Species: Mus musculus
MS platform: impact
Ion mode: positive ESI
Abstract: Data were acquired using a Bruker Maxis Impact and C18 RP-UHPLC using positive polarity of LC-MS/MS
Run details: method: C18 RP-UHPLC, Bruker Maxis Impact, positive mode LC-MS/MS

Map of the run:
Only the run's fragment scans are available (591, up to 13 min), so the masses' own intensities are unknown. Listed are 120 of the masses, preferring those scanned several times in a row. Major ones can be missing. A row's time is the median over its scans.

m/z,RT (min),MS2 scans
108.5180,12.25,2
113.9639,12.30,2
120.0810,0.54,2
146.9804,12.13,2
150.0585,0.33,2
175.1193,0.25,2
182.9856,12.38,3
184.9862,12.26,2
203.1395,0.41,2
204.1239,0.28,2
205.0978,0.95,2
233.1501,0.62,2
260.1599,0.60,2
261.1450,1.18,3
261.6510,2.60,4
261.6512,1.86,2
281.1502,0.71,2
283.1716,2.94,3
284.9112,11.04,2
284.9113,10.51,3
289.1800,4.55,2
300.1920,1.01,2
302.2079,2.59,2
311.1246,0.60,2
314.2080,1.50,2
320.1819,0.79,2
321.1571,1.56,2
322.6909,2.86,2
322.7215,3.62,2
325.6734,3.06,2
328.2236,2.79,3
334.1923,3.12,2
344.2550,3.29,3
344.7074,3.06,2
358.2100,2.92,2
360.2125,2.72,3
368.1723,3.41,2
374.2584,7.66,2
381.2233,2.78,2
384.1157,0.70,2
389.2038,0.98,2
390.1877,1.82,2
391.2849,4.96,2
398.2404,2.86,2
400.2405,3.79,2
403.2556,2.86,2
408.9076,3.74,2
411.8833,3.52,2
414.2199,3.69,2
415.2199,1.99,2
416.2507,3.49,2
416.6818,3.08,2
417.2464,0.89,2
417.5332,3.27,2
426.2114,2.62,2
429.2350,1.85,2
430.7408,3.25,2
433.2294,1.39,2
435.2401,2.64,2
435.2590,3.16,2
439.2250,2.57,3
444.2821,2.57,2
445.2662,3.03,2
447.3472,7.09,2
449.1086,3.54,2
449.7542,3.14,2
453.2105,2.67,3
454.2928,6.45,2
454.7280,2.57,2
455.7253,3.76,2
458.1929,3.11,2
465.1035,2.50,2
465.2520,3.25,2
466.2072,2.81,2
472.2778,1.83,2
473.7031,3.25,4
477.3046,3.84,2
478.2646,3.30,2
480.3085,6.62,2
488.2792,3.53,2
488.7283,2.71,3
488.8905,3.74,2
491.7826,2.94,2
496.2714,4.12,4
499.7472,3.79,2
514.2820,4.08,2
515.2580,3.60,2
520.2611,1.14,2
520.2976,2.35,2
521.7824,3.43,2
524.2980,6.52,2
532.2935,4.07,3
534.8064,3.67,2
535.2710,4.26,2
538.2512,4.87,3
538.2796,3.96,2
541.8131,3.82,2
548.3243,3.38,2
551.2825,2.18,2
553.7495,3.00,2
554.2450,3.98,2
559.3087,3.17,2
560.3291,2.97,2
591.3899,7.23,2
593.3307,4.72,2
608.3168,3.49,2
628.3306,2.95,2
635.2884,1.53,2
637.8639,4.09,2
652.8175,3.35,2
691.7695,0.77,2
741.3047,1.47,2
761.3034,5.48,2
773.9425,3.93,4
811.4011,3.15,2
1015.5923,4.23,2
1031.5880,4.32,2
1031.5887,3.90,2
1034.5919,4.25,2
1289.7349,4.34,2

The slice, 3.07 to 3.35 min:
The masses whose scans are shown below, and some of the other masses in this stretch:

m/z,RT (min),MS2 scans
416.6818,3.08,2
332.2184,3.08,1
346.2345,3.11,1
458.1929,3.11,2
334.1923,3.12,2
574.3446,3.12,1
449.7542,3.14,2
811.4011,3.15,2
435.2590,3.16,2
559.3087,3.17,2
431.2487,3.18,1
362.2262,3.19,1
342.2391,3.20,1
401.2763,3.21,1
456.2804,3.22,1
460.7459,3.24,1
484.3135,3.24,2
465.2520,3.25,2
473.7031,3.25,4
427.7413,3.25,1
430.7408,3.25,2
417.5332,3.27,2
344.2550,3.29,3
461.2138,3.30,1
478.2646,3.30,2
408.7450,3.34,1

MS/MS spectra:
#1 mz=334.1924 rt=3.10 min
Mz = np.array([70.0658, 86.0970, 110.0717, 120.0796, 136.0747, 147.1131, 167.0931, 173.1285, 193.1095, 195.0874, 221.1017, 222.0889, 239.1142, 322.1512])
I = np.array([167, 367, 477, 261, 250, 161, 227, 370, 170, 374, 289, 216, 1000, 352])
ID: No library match. No formula scored well. Fragments with one fitting formula: 86.0970 C5H12N+, 70.0658 C4H8N+. Possible markers: 86.0970 (leucine or isoleucine immonium), 70.0658 (proline immonium).

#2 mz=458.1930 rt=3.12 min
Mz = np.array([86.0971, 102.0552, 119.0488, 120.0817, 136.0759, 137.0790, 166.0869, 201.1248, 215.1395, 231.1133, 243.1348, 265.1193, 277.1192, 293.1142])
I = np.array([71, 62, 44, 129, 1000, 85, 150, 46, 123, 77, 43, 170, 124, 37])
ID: [M+H]+ of C23H27N3O7; a weak lead is Tyr-Glu-Phe, NC(Cc1ccc(O)cc1)C(=O)NC(CCC(=O)O)C(=O)NC(Cc1ccccc1)C(=O)O or something close to it. Confidence 0.63.
Fragment ions: 86.0971 = C5H12N+; 102.0552 = C4H8NO2+; 119.0488 = C8H7O+; 166.0869 = C9H12NO2+; 215.1395 = C10H19N2O3+; 231.1133 = C13H15N2O2+; 243.1348 = C11H19N2O4+; 265.1193 = C13H17N2O4+; 277.1192 = C14H17N2O4+

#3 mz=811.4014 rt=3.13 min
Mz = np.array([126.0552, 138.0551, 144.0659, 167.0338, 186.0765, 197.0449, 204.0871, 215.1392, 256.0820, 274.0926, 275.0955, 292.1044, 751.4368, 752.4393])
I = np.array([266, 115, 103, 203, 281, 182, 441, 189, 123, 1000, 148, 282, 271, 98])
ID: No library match. No formula scored well. Fragments with one fitting formula: 144.0659 C6H10NO3+, 126.0552 C6H8NO2+.

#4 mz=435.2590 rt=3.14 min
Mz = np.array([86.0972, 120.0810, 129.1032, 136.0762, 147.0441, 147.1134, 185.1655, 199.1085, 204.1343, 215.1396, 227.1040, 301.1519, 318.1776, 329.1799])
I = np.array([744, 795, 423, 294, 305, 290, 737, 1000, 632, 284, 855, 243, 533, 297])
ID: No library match. No formula scored well. Fragments with one fitting formula: 86.0972 C5H12N+. Possible markers: 86.0972 (leucine or isoleucine immonium).

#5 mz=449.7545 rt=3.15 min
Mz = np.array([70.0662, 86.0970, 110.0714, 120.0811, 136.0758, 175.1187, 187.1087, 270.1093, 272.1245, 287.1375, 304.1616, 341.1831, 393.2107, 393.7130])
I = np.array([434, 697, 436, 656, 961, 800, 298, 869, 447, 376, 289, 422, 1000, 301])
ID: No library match. No formula scored well. Fragments with one fitting formula: 86.0970 C5H12N+. Possible markers: 86.0970 (leucine or isoleucine immonium).

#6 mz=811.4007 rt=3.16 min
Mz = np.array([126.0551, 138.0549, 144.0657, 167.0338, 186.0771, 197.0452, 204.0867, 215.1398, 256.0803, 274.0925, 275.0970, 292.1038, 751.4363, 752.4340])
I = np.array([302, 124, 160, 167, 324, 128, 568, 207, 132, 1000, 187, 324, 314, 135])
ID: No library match. No formula scored well. Fragments with one fitting formula: 144.0657 C6H10NO3+.

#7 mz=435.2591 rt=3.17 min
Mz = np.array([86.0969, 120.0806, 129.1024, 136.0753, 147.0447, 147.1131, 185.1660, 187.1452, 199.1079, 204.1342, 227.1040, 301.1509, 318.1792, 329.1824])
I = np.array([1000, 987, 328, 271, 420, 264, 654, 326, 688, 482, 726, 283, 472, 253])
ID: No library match. No formula scored well. Fragments with one fitting formula: 86.0969 C5H12N+. Possible markers: 86.0969 (leucine or isoleucine immonium).

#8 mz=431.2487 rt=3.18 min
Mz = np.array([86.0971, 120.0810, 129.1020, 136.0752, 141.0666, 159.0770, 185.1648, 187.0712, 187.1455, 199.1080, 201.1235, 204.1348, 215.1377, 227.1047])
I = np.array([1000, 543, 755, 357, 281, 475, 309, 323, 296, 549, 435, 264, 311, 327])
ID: Tentative composition C19H35N4O7+. A better scan would help confirm this. Confidence 0.55.
Fragment ions: 86.0971 = C5H12N+; 141.0666 = C6H9N2O2+; 159.0770 = C6H11N2O3+; 185.1648 = C10H21N2O+; 187.0712 = C7H11N2O4+; 199.1080 = C9H15N2O3+; 201.1235 = C9H17N2O3+; 204.1348 = C8H18N3O3+; 227.1047 = C13H13N3O+•

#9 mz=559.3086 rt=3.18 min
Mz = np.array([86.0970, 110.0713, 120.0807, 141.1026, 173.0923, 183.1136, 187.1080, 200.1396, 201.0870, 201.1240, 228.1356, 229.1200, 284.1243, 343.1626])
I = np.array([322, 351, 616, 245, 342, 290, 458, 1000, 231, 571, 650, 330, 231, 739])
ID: Likely formula C24H42N6O9 ([M+H]+, ion C24H43N6O9+). Confidence 0.88.
Candidates for C24H42N6O9 [M+H]+, with the chance of each: CC(C)CC(NC(=O)C(N)CC(N)=O)C(=O)NC(CC(=O)O)C(=O)NC(C(=O)NC(C(=O)O)C(C)C)C(C)C (in silico) 15%; something else 85%
Fragment ions: 86.0970 = C5H12N+; 110.0713 = C5H8N3+; 141.1026 = C7H13N2O+; 173.0923 = C7H13N2O3+; 183.1136 = C9H15N2O2+; 187.1080 = C8H15N2O3+; 200.1396 = C9H18N3O2+; 201.0870 = C8H13N2O4+; 201.1240 = C9H17N2O3+; 229.1200 = C11H13N6+; 284.1243 = C12H18N3O5+; 343.1626 = C14H23N4O6+

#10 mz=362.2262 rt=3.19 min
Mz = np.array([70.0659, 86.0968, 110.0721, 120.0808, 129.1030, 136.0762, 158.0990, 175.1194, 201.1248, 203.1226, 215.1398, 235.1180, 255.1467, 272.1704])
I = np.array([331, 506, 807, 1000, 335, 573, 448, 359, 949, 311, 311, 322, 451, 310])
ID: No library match. No formula scored well. Fragments with one fitting formula: 86.0968 C5H12N+, 70.0659 C4H8N+. Possible markers: 86.0968 (leucine or isoleucine immonium), 70.0659 (proline immonium).

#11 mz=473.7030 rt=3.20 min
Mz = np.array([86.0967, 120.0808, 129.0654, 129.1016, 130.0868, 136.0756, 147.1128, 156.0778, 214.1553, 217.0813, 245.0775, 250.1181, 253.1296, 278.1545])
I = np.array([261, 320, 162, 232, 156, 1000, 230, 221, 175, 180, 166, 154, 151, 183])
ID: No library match. No formula scored well. Fragments with one fitting formula: 130.0868 C6H12NO2+, 129.0654 C5H9N2O2+, 86.0967 C5H12N+. Possible markers: 86.0967 (leucine or isoleucine immonium).

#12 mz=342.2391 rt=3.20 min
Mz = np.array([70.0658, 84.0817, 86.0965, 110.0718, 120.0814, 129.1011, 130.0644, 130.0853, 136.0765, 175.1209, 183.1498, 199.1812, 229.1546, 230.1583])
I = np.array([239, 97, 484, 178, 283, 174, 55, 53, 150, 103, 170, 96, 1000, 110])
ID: Likely formula C17H31N3O4 ([M+H]+, ion C17H32N3O4+). A better scan would help confirm this. Confidence 0.76.
Candidates for C17H31N3O4 [M+H]+, with the chance of each: diprotin A, CCC(C)C(N)C(=O)N1CCCC1C(=O)NC(C(=O)O)C(C)CC 20%; Leu-Pro-Ile, CCC(C)C(NC(=O)C1CCCN1C(=O)C(N)CC(C)C)C(=O)O 7%; Ile-Pro-Leu, CCC(C)C(N)C(=O)N1CCCC1C(=O)NC(CC(C)C)C(=O)O 5%; CCC(C)C(N)C(=O)N1CCCC1C(=O)NC(C(=O)O)C(C)(C)C 5%; something else 63%
Fragment ions: 70.0658 = C4H8N+; 84.0817 = C5H10N+; 86.0965 = C5H12N+; 110.0718 = C5H8N3+; 130.0644 = C9H8N+; 183.1498 = C10H19N2O+; 199.1812 = C11H23N2O+; 229.1546 = C11H21N2O3+

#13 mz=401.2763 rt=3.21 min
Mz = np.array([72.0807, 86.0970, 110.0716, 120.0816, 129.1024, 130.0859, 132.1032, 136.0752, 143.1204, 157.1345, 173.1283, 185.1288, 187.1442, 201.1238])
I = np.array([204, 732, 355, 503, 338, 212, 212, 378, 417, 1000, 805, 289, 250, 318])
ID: Tentative composition C19H37N4O5+. A better scan would help confirm this. Confidence 0.56.
Fragment ions: 72.0807 = C4H10N+; 86.0970 = C5H12N+; 110.0716 = C5H8N3+; 130.0859 = C6H12NO2+; 157.1345 = C8H17N2O+; 173.1283 = C8H17N2O2+; 185.1288 = C9H17N2O2+; 187.1442 = C9H19N2O2+; 201.1238 = C9H17N2O3+

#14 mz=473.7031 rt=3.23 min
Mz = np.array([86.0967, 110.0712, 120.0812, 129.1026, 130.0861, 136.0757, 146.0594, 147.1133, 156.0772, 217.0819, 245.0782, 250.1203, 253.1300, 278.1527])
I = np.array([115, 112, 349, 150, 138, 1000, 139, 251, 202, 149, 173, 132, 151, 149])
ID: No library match. No formula scored well. Fragments with one fitting formula: 110.0712 C5H8N3+, 86.0967 C5H12N+.

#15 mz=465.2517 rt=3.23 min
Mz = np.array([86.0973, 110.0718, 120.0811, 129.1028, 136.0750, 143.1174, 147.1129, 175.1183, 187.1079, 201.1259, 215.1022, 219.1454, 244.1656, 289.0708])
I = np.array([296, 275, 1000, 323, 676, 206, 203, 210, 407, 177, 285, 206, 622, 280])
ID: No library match. No formula scored well. Fragments with one fitting formula: 86.0973 C5H12N+. Possible markers: 86.0973 (leucine or isoleucine immonium).

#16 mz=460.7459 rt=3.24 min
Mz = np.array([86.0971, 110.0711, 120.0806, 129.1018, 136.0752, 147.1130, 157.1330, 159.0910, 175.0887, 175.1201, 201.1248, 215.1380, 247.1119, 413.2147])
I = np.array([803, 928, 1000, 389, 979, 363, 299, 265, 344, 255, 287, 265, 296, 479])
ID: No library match. No formula scored well. Fragments with one fitting formula: 159.0910 C10H11N2+, 110.0711 C5H8N3+, 86.0971 C5H12N+. Possible markers: 159.0910 (tryptophan immonium), 110.0711 (histidine immonium), 86.0971 (leucine or isoleucine immonium).

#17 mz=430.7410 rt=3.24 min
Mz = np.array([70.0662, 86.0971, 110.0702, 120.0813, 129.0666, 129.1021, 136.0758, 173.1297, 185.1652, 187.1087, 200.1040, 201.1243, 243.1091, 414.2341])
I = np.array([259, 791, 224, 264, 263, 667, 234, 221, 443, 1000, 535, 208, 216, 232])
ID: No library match. No formula scored well. Fragments with one fitting formula: 86.0971 C5H12N+. Possible markers: 86.0971 (leucine or isoleucine immonium).

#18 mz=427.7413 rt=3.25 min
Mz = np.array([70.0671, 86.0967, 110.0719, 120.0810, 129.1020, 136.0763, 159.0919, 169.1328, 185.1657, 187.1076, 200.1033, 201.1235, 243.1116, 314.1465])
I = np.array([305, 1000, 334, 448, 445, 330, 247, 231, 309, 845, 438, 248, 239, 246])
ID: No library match. No formula scored well. Fragments with one fitting formula: 159.0919 C10H11N2+, 86.0967 C5H12N+. Possible markers: 159.0919 (tryptophan immonium), 86.0967 (leucine or isoleucine immonium).

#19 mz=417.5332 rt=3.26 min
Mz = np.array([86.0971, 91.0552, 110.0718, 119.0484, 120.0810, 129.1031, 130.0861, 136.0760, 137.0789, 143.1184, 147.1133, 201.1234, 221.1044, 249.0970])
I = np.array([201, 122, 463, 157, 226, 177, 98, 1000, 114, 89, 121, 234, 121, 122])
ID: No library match. No formula scored well. Fragments with one fitting formula: 143.1184 C7H15N2O+, 91.0552 C7H7+, 86.0971 C5H12N+.

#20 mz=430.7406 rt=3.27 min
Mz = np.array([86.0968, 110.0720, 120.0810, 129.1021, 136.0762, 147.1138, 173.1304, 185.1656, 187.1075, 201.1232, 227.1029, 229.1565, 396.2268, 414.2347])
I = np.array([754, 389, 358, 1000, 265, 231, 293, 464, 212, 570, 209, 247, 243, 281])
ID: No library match. No formula scored well. Fragments with one fitting formula: 86.0968 C5H12N+. Possible markers: 86.0968 (leucine or isoleucine immonium).

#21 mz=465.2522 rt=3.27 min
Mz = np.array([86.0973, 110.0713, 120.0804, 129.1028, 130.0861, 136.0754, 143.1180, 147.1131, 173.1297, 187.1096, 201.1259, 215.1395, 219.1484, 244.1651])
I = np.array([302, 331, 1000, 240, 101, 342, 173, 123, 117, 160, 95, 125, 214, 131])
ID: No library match. No formula scored well. Fragments with one fitting formula: 110.0713 C5H8N3+, 86.0973 C5H12N+. Possible markers: 110.0713 (histidine immonium), 86.0973 (leucine or isoleucine immonium).

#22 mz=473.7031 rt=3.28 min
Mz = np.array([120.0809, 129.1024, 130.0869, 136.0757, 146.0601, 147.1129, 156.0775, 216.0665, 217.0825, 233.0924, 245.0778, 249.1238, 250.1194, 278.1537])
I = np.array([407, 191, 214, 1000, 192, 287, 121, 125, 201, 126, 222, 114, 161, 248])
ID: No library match. No formula scored well. Fragments with one fitting formula: 130.0869 C6H12NO2+.

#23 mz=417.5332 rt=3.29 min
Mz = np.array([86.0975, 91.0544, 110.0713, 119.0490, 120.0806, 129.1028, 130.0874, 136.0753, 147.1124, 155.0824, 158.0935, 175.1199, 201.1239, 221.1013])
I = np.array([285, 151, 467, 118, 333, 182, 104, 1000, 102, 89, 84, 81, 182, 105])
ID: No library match. No formula scored well. Fragments with one fitting formula: 110.0713 C5H8N3+, 91.0544 C7H7+, 86.0975 C5H12N+. Possible markers: 110.0713 (histidine immonium), 91.0544 (benzyl or tropylium), 86.0975 (leucine or isoleucine immonium).

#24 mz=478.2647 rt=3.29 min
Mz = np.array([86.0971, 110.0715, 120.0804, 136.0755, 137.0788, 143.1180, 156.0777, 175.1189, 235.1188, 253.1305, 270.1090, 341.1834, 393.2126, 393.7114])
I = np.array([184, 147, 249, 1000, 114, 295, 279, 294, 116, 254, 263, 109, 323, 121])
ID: Likely formula C21H37N5O6 ([M+Na]+, ion C21H37N5NaO6+). This ion alone may not settle the call. Confidence 0.82.
Fragment ions: 86.0971 = C5H12N+; 110.0715 = C5H8N3+; 143.1180 = C7H15N2O+

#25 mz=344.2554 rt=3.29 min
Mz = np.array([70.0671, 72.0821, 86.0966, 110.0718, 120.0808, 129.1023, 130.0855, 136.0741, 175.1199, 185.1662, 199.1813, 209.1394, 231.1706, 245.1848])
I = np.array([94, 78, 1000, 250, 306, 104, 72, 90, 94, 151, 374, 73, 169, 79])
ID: [M+H]+ of C17H33N3O4; a weak lead is Leu-Ile-Val, CCC(C)C(NC(=O)C(N)CC(C)C)C(=O)NC(C(=O)O)C(C)C or something close to it. Confidence 0.51.
Fragment ions: 86.0966 = C5H12N+; 110.0718 = C5H8N3+; 130.0855 = C6H12NO2+; 199.1813 = C11H23N2O+; 231.1706 = C11H23N2O3+; 245.1848 = C12H25N2O3+

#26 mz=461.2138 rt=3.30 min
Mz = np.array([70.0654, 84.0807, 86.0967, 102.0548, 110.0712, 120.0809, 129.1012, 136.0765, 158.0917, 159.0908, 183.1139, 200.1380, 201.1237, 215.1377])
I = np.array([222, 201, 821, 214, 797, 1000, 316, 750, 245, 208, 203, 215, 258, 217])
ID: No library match. Candidate ion formulas, none certain: C21H29N6O6+ 0.49. Fragments with one fitting formula: 158.0917 C6H12N3O2+, 110.0712 C5H8N3+, 102.0548 C4H8NO2+, 86.0967 C5H12N+, 84.0807 C5H10N+, 70.0654 C4H8N+. Possible markers: 110.0712 (histidine immonium), 86.0967 (leucine or isoleucine immonium), 84.0807 (lysine or pipecolate immonium).

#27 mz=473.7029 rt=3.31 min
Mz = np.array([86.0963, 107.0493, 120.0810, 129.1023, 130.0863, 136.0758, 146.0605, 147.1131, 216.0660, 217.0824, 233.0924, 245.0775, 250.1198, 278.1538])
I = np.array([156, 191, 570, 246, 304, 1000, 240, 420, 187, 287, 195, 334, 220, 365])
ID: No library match. No formula scored well. Fragments with one fitting formula: 107.0493 C7H7O+, 86.0963 C5H12N+. Possible markers: 86.0963 (leucine or isoleucine immonium).

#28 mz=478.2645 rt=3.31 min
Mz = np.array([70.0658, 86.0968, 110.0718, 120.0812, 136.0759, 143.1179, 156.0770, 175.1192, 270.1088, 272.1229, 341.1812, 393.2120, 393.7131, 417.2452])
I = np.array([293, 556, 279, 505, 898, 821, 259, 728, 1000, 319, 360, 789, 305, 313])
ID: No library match. No formula scored well. Fragments with one fitting formula: 86.0968 C5H12N+, 70.0658 C4H8N+. Possible markers: 86.0968 (leucine or isoleucine immonium), 70.0658 (proline immonium).

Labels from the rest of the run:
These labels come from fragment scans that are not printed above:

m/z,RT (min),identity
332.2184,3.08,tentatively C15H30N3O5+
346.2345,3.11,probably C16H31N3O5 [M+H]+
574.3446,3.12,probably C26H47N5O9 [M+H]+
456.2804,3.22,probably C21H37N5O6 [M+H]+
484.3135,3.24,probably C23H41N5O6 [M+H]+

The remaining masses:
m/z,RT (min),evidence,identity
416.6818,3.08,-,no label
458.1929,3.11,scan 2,"tentatively Tyr-Glu-Phe or an isomer, C23H27N3O7 [M+H]+"
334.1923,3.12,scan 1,no label
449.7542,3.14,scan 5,no label
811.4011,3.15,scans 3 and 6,no label
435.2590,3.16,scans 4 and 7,no label
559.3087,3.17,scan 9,probably C24H42N6O9 [M+H]+
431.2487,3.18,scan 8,tentatively C19H35N4O7+
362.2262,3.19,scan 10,no label
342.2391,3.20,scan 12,probably C17H31N3O4 [M+H]+
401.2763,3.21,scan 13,tentatively C19H37N4O5+
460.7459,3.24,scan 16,no label
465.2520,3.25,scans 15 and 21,no label
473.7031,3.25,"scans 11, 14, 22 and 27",no label
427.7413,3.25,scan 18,no label
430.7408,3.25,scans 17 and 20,no label
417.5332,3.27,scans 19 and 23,no label
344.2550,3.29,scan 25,"tentatively Leu-Ile-Val or an isomer, C17H33N3O4 [M+H]+"
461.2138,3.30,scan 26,no label
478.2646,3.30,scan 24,probably C21H37N5O6 [M+Na]+
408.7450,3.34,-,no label